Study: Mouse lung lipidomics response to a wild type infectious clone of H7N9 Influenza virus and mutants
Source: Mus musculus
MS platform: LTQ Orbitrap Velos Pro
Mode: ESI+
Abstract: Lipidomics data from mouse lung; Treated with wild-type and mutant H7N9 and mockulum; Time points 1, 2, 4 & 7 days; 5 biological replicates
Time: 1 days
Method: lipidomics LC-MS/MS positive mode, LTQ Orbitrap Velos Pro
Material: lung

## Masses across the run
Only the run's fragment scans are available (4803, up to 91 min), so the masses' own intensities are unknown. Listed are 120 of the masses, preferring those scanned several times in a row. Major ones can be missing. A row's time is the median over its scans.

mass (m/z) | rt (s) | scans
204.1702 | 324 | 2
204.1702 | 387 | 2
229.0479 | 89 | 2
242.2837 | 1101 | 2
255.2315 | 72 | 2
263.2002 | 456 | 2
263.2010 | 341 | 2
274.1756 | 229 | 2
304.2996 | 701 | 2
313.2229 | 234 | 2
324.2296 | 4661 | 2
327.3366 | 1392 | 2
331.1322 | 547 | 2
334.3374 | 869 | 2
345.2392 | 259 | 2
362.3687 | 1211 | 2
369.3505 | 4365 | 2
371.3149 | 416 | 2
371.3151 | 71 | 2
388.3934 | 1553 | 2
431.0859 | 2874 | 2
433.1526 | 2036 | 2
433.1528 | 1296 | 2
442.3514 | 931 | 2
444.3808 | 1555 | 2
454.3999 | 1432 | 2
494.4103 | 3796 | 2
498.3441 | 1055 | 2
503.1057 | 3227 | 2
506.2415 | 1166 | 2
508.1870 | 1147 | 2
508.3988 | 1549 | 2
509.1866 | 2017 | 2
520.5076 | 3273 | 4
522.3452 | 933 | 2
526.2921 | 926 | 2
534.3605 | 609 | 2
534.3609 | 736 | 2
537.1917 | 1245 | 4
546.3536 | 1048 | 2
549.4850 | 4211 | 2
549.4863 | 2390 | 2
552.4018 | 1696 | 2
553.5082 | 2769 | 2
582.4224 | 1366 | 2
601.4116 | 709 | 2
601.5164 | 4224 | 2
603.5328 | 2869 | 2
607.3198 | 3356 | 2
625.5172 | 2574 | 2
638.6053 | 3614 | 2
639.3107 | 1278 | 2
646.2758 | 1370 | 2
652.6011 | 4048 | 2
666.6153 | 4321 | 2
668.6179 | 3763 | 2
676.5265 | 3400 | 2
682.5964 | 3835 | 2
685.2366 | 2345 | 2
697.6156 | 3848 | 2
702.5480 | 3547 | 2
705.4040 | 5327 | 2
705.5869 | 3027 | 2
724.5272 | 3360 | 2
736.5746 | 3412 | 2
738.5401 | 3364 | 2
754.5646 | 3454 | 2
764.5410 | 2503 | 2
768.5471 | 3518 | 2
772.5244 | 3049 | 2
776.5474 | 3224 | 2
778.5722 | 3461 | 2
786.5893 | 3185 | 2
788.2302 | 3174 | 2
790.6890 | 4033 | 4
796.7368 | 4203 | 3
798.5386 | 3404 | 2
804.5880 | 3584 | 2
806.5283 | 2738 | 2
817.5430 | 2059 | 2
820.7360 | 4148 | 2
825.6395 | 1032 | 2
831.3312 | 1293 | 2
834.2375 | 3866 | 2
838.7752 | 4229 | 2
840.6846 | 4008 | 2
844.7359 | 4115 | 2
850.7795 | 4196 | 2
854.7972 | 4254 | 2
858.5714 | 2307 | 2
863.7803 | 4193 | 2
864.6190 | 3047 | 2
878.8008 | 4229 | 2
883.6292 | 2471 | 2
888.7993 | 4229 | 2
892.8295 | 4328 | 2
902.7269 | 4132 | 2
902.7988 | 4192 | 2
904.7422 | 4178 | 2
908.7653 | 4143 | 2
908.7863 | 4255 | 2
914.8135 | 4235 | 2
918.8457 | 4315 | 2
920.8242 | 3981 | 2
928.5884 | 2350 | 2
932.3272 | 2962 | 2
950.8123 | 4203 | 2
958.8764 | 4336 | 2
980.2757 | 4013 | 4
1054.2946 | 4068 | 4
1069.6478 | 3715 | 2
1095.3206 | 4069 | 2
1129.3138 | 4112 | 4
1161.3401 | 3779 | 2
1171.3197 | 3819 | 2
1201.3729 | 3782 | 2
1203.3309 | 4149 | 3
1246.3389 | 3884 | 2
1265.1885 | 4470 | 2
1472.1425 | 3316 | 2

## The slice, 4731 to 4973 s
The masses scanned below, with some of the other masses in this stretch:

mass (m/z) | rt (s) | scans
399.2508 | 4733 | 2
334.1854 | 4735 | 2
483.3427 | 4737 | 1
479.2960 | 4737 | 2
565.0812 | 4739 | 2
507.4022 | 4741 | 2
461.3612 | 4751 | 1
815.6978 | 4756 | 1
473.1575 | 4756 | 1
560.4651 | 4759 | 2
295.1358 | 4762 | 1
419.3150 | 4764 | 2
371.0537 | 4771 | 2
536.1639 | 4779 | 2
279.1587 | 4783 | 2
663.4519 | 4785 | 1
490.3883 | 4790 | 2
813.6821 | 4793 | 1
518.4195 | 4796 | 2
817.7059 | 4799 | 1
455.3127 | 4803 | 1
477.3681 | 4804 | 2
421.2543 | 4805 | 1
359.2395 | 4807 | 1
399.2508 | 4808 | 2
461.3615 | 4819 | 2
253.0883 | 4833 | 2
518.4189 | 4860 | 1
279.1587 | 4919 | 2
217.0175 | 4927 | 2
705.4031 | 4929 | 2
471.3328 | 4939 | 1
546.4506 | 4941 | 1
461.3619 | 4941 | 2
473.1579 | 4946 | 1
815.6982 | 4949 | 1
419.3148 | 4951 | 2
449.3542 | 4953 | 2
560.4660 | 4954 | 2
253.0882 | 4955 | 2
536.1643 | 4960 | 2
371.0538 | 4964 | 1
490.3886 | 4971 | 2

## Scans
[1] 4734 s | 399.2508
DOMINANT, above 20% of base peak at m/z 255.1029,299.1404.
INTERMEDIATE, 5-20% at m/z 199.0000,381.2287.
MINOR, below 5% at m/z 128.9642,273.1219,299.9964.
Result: Ion formula C18H40O7P+; adduct and structure open. This scan alone may not settle the call. Much of the strong signal is not assigned to this ion.

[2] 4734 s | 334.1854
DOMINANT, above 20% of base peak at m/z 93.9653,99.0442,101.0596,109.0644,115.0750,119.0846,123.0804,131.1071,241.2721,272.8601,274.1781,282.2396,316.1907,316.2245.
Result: Neutral losses: C8H13NO5 to 131.1071. By mass alone: 131.1071 C7H15O2+, 123.0804 C8H11O+, 101.0596 C5H9O2+, 99.0442 C5H7O2+.

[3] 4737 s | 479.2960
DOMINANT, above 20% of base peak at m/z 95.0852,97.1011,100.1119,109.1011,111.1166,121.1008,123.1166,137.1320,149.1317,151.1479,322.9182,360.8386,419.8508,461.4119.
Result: By mass alone: 151.1479 C11H19+, 149.1317 C11H17+, 137.1320 C10H17+, 123.1166 C9H15+, 121.1008 C9H13+, 111.1166 C8H15+, 109.1011 C8H13+, 100.1119 C6H14N+, 97.1011 C7H13+, 95.0852 C7H11+.

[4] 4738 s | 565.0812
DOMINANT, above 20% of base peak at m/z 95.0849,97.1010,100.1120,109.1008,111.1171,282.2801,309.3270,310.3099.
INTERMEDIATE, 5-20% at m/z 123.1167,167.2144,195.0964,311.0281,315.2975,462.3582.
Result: Tentative composition C16H27N2O16P2+. Estimated probability 0.71.
Ranked candidates for C16H26N2O16P2 [M+H]+:
- dTDP-D-glucose, Cc1cn(C2CC(O)C(COP(=O)(O)OP(=O)(O)OC3OC(CO)C(O)C(O)C3O)O2)c(=O)[nH]c1=O (14%)
- something else (86%)
Peak formulas, by exact mass:
- 95.0849 = C7H11+
- 97.1010 = C7H13+
- 100.1120 = C6H14N+
- 109.1008 = C8H13+
- 111.1171 = C8H15+
- 123.1167 = C9H15+

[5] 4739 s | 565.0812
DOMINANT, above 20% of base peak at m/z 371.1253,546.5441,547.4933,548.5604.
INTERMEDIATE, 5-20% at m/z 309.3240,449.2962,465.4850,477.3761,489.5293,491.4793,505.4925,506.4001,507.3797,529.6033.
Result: Tentative composition C16H27N2O16P2+. This scan alone may not settle the call.

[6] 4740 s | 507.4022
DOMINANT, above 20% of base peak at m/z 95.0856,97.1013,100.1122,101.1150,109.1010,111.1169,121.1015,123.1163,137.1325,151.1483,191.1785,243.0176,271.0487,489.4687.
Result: By mass alone: 151.1483 C11H19+, 137.1325 C10H17+, 123.1163 C9H15+, 121.1015 C9H13+, 111.1169 C8H15+, 109.1010 C8H13+, 100.1122 C6H14N+, 97.1013 C7H13+, 95.0856 C7H11+.

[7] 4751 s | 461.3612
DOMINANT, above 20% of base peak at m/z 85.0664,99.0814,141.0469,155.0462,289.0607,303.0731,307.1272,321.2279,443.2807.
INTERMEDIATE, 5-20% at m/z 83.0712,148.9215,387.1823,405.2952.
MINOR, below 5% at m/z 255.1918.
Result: Ion formula C29H49O4+; adduct and structure open. This scan alone may not settle the call. Much of the strong signal is not assigned to this ion.

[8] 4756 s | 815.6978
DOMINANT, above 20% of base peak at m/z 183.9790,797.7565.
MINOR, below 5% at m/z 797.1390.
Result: Ion formula C47H96N2O6P+; adduct and structure open.

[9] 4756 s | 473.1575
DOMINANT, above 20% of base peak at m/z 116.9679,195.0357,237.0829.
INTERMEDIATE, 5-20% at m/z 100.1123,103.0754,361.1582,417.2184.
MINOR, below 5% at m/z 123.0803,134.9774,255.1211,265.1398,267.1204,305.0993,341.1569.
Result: By mass alone: 103.0754 C5H11O2+, 100.1123 C6H14N+.

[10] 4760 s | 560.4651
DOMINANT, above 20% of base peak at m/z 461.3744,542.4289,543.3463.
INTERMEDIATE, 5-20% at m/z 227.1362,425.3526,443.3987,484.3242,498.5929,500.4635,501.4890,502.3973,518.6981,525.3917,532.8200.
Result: Tentative composition C35H62NO4+. This scan alone may not settle the call.

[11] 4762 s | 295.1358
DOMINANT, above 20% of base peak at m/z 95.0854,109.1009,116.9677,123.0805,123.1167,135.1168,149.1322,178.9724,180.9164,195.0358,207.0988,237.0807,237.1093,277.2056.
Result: By mass alone: 149.1322 C11H17+, 135.1168 C10H15+, 123.1167 C9H15+, 123.0805 C8H11O+, 109.1009 C8H13+, 95.0854 C7H11+.

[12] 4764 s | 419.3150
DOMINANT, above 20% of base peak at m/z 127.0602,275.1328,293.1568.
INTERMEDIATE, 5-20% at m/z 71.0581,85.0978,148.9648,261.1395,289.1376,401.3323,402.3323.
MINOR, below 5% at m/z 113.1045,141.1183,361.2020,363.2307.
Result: Ion formula C26H43O4+; adduct and structure open. This scan alone may not settle the call. Much of the strong signal is not assigned to this ion.

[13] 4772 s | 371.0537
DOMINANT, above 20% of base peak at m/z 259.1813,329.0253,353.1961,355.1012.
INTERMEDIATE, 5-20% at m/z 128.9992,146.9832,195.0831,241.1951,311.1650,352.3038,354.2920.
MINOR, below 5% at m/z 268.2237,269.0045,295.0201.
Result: Likely metal adduct ion. This scan alone may not settle the call. Estimated probability 0.76.

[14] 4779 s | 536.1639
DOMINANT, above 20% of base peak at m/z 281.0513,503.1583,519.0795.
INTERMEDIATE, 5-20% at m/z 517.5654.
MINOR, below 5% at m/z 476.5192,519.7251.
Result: Likely siloxane background ion. This scan alone may not settle the call. Estimated probability 0.93.

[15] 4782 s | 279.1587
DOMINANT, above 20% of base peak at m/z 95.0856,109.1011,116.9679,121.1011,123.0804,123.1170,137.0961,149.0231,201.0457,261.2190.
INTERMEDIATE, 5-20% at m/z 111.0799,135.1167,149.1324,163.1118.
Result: C16H23O4+; most likely C16H22O4 as [M+H]+. No structure assigned. Estimated probability 0.85. Likely class: Benzene and substituted derivatives.
Ranked candidates for C16H22O4 [M+H]+:
- Dibutyl phthalate, CCCCOC(=O)c1ccccc1C(=O)OCCCC (26%)
- MEHP, CCCCC(CC)COC(=O)c1ccccc1C(=O)O (9%)
- Diisobutyl phthalate, CC(C)COC(=O)c1ccccc1C(=O)OCC(C)C (8%)
- Octyl hydrogen phthalate, CCCCCCCCOC(=O)c1ccccc1C(=O)O (4%)
- something else (53%)
Peak formulas, by exact mass:
- 95.0856 = C7H11+
- 109.1011 = C8H13+
- 111.0799 = C7H11O+
- 121.1011 = C9H13+
- 123.0804 = C8H11O+
- 123.1170 = C9H15+
- 135.1167 = C10H15+
- 137.0961 = C9H13O+
- 149.0231 = C8H5O3+
- 149.1324 = C11H17+
- 163.1118 = C11H15O+

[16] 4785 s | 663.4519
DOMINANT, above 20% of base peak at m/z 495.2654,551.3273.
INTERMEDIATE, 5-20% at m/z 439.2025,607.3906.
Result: [M+H]+ of C42H63O4P, probably Tris(2,4-di-tert-butylphenyl)phosphate, CC(C)(C)c1ccc(OP(=O)(Oc2ccc(C(C)(C)C)cc2C(C)(C)C)Oc2ccc(C(C)(C)C)cc2C(C)(C)C)c(C(C)(C)C)c1. Estimated probability 0.80. Likely class: Organic phosphoric acids and derivatives.
Ranked candidates for C42H63O4P [M+H]+:
- Tris(2,4-di-tert-butylphenyl)phosphate, CC(C)(C)c1ccc(OP(=O)(Oc2ccc(C(C)(C)C)cc2C(C)(C)C)Oc2ccc(C(C)(C)C)cc2C(C)(C)C)c(C(C)(C)C)c1 (80%)
- tris(3,5-ditert-butylphenyl) phosphate, CC(C)(C)c1cc(OP(=O)(Oc2cc(C(C)(C)C)cc(C(C)(C)C)c2)Oc2cc(C(C)(C)C)cc(C(C)(C)C)c2)cc(C(C)(C)C)c1 (4%)
- something else (16%)
Peak formulas, by exact mass:
- 439.2025 = C26H32O4P+
- 495.2654 = C30H40O4P+
- 551.3273 = C34H48O4P+
- 607.3906 = C38H56O4P+

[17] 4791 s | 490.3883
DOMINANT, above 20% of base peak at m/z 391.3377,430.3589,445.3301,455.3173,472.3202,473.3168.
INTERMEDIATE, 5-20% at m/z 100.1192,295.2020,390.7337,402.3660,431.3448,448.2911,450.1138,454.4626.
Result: Tentative composition C30H52NO4+.

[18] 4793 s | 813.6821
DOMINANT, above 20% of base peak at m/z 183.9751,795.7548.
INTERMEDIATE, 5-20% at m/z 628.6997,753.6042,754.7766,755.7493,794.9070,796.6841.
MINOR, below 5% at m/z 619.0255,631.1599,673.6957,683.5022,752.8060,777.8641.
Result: Tentative composition C47H94N2O6P+. This scan alone may not settle the call.

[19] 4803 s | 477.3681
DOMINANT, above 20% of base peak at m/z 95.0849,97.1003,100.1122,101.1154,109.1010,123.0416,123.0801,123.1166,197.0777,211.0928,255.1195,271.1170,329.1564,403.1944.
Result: By mass alone: 123.1166 C9H15+, 109.1010 C8H13+, 100.1122 C6H14N+, 95.0849 C7H11+.

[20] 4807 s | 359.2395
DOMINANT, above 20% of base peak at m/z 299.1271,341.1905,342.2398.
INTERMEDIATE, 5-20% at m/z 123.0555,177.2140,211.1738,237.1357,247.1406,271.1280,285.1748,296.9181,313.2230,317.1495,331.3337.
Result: By mass alone: 123.0555 C6H7N2O+.

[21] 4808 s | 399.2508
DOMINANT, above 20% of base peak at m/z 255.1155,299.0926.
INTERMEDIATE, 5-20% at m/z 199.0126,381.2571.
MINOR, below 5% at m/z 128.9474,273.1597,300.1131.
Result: Ion formula C18H40O7P+; adduct and structure open. This scan alone may not settle the call. Much of the strong signal is not assigned to this ion.

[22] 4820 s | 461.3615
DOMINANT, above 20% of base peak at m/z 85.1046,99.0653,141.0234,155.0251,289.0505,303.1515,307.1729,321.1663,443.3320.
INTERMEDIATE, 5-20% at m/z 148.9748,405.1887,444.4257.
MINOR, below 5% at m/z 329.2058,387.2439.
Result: Ion formula C29H49O4+; adduct and structure open. This scan alone may not settle the call. Much of the strong signal is not assigned to this ion.

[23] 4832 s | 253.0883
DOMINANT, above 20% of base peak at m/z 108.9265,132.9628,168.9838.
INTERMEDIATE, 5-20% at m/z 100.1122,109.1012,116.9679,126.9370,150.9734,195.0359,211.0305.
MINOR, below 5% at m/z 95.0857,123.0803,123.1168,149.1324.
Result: By mass alone: 109.1012 C8H13+.

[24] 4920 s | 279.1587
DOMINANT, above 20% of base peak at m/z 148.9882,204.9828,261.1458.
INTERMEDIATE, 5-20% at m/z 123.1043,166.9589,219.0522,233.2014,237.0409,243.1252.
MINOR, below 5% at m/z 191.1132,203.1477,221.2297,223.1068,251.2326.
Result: Ion formula C16H23O4+; adduct and structure open. This scan alone may not settle the call. Much of the strong signal is not assigned to this ion.

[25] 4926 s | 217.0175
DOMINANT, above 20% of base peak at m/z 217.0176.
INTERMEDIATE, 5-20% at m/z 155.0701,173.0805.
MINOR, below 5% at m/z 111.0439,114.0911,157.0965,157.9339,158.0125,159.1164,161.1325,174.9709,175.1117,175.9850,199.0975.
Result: By mass alone: 111.0439 C6H7O2+.

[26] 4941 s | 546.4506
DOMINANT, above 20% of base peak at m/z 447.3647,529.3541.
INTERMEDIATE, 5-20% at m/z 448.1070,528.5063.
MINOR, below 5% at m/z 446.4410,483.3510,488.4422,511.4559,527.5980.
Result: Tentative composition C34H60NO4+. This scan alone may not settle the call.

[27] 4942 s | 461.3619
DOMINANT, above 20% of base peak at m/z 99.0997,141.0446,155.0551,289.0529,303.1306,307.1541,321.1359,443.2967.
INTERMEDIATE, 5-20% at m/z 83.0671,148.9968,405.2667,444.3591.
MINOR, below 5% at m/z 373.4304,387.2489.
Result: Ion formula C29H49O4+; adduct and structure open. This scan alone may not settle the call. Much of the strong signal is not assigned to this ion.

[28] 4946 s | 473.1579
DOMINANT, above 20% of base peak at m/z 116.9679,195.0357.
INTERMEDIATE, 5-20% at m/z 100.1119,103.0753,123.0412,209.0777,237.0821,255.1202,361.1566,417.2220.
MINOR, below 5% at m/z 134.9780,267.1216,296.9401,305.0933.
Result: By mass alone: 103.0753 C5H11O2+, 100.1119 C6H14N+.

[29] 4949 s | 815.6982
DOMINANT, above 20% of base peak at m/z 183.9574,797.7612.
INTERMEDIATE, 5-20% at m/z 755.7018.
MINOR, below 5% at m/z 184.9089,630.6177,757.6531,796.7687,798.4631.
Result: Tentative composition C47H96N2O6P+. This scan alone may not settle the call.

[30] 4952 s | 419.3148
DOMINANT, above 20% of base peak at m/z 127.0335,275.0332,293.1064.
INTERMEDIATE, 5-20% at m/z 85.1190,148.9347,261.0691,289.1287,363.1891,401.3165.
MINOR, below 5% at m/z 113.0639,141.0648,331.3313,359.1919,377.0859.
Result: Ion formula C26H43O4+; adduct and structure open. This scan alone may not settle the call. Much of the strong signal is not assigned to this ion.

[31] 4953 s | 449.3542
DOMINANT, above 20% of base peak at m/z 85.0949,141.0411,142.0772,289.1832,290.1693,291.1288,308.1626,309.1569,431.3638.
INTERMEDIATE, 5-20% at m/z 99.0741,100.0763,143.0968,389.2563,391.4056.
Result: By mass alone: 100.0763 C5H10NO+.

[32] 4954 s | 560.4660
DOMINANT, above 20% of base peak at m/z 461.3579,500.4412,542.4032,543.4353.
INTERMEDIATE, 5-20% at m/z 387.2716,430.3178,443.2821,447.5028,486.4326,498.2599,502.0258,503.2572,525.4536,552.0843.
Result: Tentative composition C35H62NO4+.

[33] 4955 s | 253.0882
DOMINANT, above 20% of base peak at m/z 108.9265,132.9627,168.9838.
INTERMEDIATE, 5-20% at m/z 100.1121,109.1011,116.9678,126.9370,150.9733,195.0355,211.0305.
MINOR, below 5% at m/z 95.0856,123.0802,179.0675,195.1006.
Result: By mass alone: 109.1011 C8H13+.

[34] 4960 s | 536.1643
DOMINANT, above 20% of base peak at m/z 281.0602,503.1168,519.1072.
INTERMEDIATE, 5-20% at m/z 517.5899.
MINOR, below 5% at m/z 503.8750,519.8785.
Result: Likely siloxane background ion. This scan alone may not settle the call. Estimated probability 0.93.

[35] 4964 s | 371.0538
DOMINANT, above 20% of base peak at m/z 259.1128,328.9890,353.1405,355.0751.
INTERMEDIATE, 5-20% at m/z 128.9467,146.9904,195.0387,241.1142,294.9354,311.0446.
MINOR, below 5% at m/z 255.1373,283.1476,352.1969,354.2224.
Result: Likely metal adduct ion. This scan alone may not settle the call. Estimated probability 0.76.

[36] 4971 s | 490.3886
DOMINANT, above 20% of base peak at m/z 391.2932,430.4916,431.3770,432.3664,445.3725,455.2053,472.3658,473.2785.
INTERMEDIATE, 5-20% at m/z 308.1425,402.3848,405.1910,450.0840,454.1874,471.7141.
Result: Tentative composition C30H52NO4+. Much of the strong signal is not assigned to this ion.

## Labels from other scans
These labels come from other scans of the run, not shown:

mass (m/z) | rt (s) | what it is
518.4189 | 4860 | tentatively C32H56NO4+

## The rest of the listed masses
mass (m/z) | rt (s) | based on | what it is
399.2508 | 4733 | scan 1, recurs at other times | probably C18H40O7P+ (the spectrum may be mixed) (perhaps background, or a peak's tail)
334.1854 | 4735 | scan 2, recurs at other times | unknown (perhaps background, or a peak's tail)
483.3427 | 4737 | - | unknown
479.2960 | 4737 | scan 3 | unknown
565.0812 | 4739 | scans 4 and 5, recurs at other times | tentatively C16H27N2O16P2+ (perhaps background, or a peak's tail)
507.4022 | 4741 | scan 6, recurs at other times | unknown (perhaps background, or a peak's tail)
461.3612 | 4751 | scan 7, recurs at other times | probably C29H49O4+ (the spectrum may be mixed) (perhaps background, or a peak's tail)
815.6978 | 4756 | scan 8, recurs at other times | probably C47H96N2O6P+ (perhaps background, or a peak's tail)
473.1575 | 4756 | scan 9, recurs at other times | unknown (perhaps background, or a peak's tail)
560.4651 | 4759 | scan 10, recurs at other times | tentatively C35H62NO4+ (perhaps background, or a peak's tail)
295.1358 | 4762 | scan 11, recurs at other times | unknown (perhaps background, or a peak's tail)
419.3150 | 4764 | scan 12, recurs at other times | probably C26H43O4+ (the spectrum may be mixed) (perhaps background, or a peak's tail)
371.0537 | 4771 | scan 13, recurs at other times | probably a metal adduct ion (perhaps background, or a peak's tail)
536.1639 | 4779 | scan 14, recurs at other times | probably a siloxane background ion (perhaps background, or a peak's tail)
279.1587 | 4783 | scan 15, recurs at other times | probably C16H22O4 [M+H]+ (perhaps background, or a peak's tail)
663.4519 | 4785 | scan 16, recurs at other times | likely Tris(2,4-di-tert-butylphenyl)phosphate, C42H63O4P [M+H]+, usually a lab contaminant (perhaps background, or a peak's tail)
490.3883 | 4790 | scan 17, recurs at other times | tentatively C30H52NO4+ (perhaps background, or a peak's tail)
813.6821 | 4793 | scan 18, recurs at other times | tentatively C47H94N2O6P+ (perhaps background, or a peak's tail)
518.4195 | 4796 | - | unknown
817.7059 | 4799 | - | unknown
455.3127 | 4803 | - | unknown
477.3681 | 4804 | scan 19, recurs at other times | unknown (perhaps background, or a peak's tail)
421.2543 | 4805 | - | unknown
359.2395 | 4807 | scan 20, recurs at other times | unknown (perhaps background, or a peak's tail)
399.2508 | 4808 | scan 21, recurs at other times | probably C18H40O7P+ (the spectrum may be mixed) (perhaps background, or a peak's tail)
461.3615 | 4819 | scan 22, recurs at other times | probably C29H49O4+ (the spectrum may be mixed) (perhaps background, or a peak's tail)
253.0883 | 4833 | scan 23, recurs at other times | unknown (perhaps background, or a peak's tail)
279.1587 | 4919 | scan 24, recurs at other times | probably C16H23O4+ (the spectrum may be mixed) (perhaps background, or a peak's tail)
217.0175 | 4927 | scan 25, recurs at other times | unknown (perhaps background, or a peak's tail)
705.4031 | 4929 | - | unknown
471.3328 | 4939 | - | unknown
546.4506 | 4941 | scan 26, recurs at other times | tentatively C34H60NO4+ (perhaps background, or a peak's tail)
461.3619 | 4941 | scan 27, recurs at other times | probably C29H49O4+ (the spectrum may be mixed) (perhaps background, or a peak's tail)
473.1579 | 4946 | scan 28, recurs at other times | unknown (perhaps background, or a peak's tail)
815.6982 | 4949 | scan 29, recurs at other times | tentatively C47H96N2O6P+ (perhaps background, or a peak's tail)
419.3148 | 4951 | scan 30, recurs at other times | probably C26H43O4+ (the spectrum may be mixed) (perhaps background, or a peak's tail)
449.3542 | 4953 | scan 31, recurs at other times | unknown (perhaps background, or a peak's tail)
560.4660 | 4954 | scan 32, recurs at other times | tentatively C35H62NO4+ (perhaps background, or a peak's tail)
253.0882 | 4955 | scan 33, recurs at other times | unknown (perhaps background, or a peak's tail)
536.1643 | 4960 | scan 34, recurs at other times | probably a siloxane background ion (perhaps background, or a peak's tail)
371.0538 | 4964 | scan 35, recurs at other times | probably a metal adduct ion (perhaps background, or a peak's tail)
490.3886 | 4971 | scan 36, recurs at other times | tentatively C30H52NO4+ (the spectrum may be mixed) (perhaps background, or a peak's tail)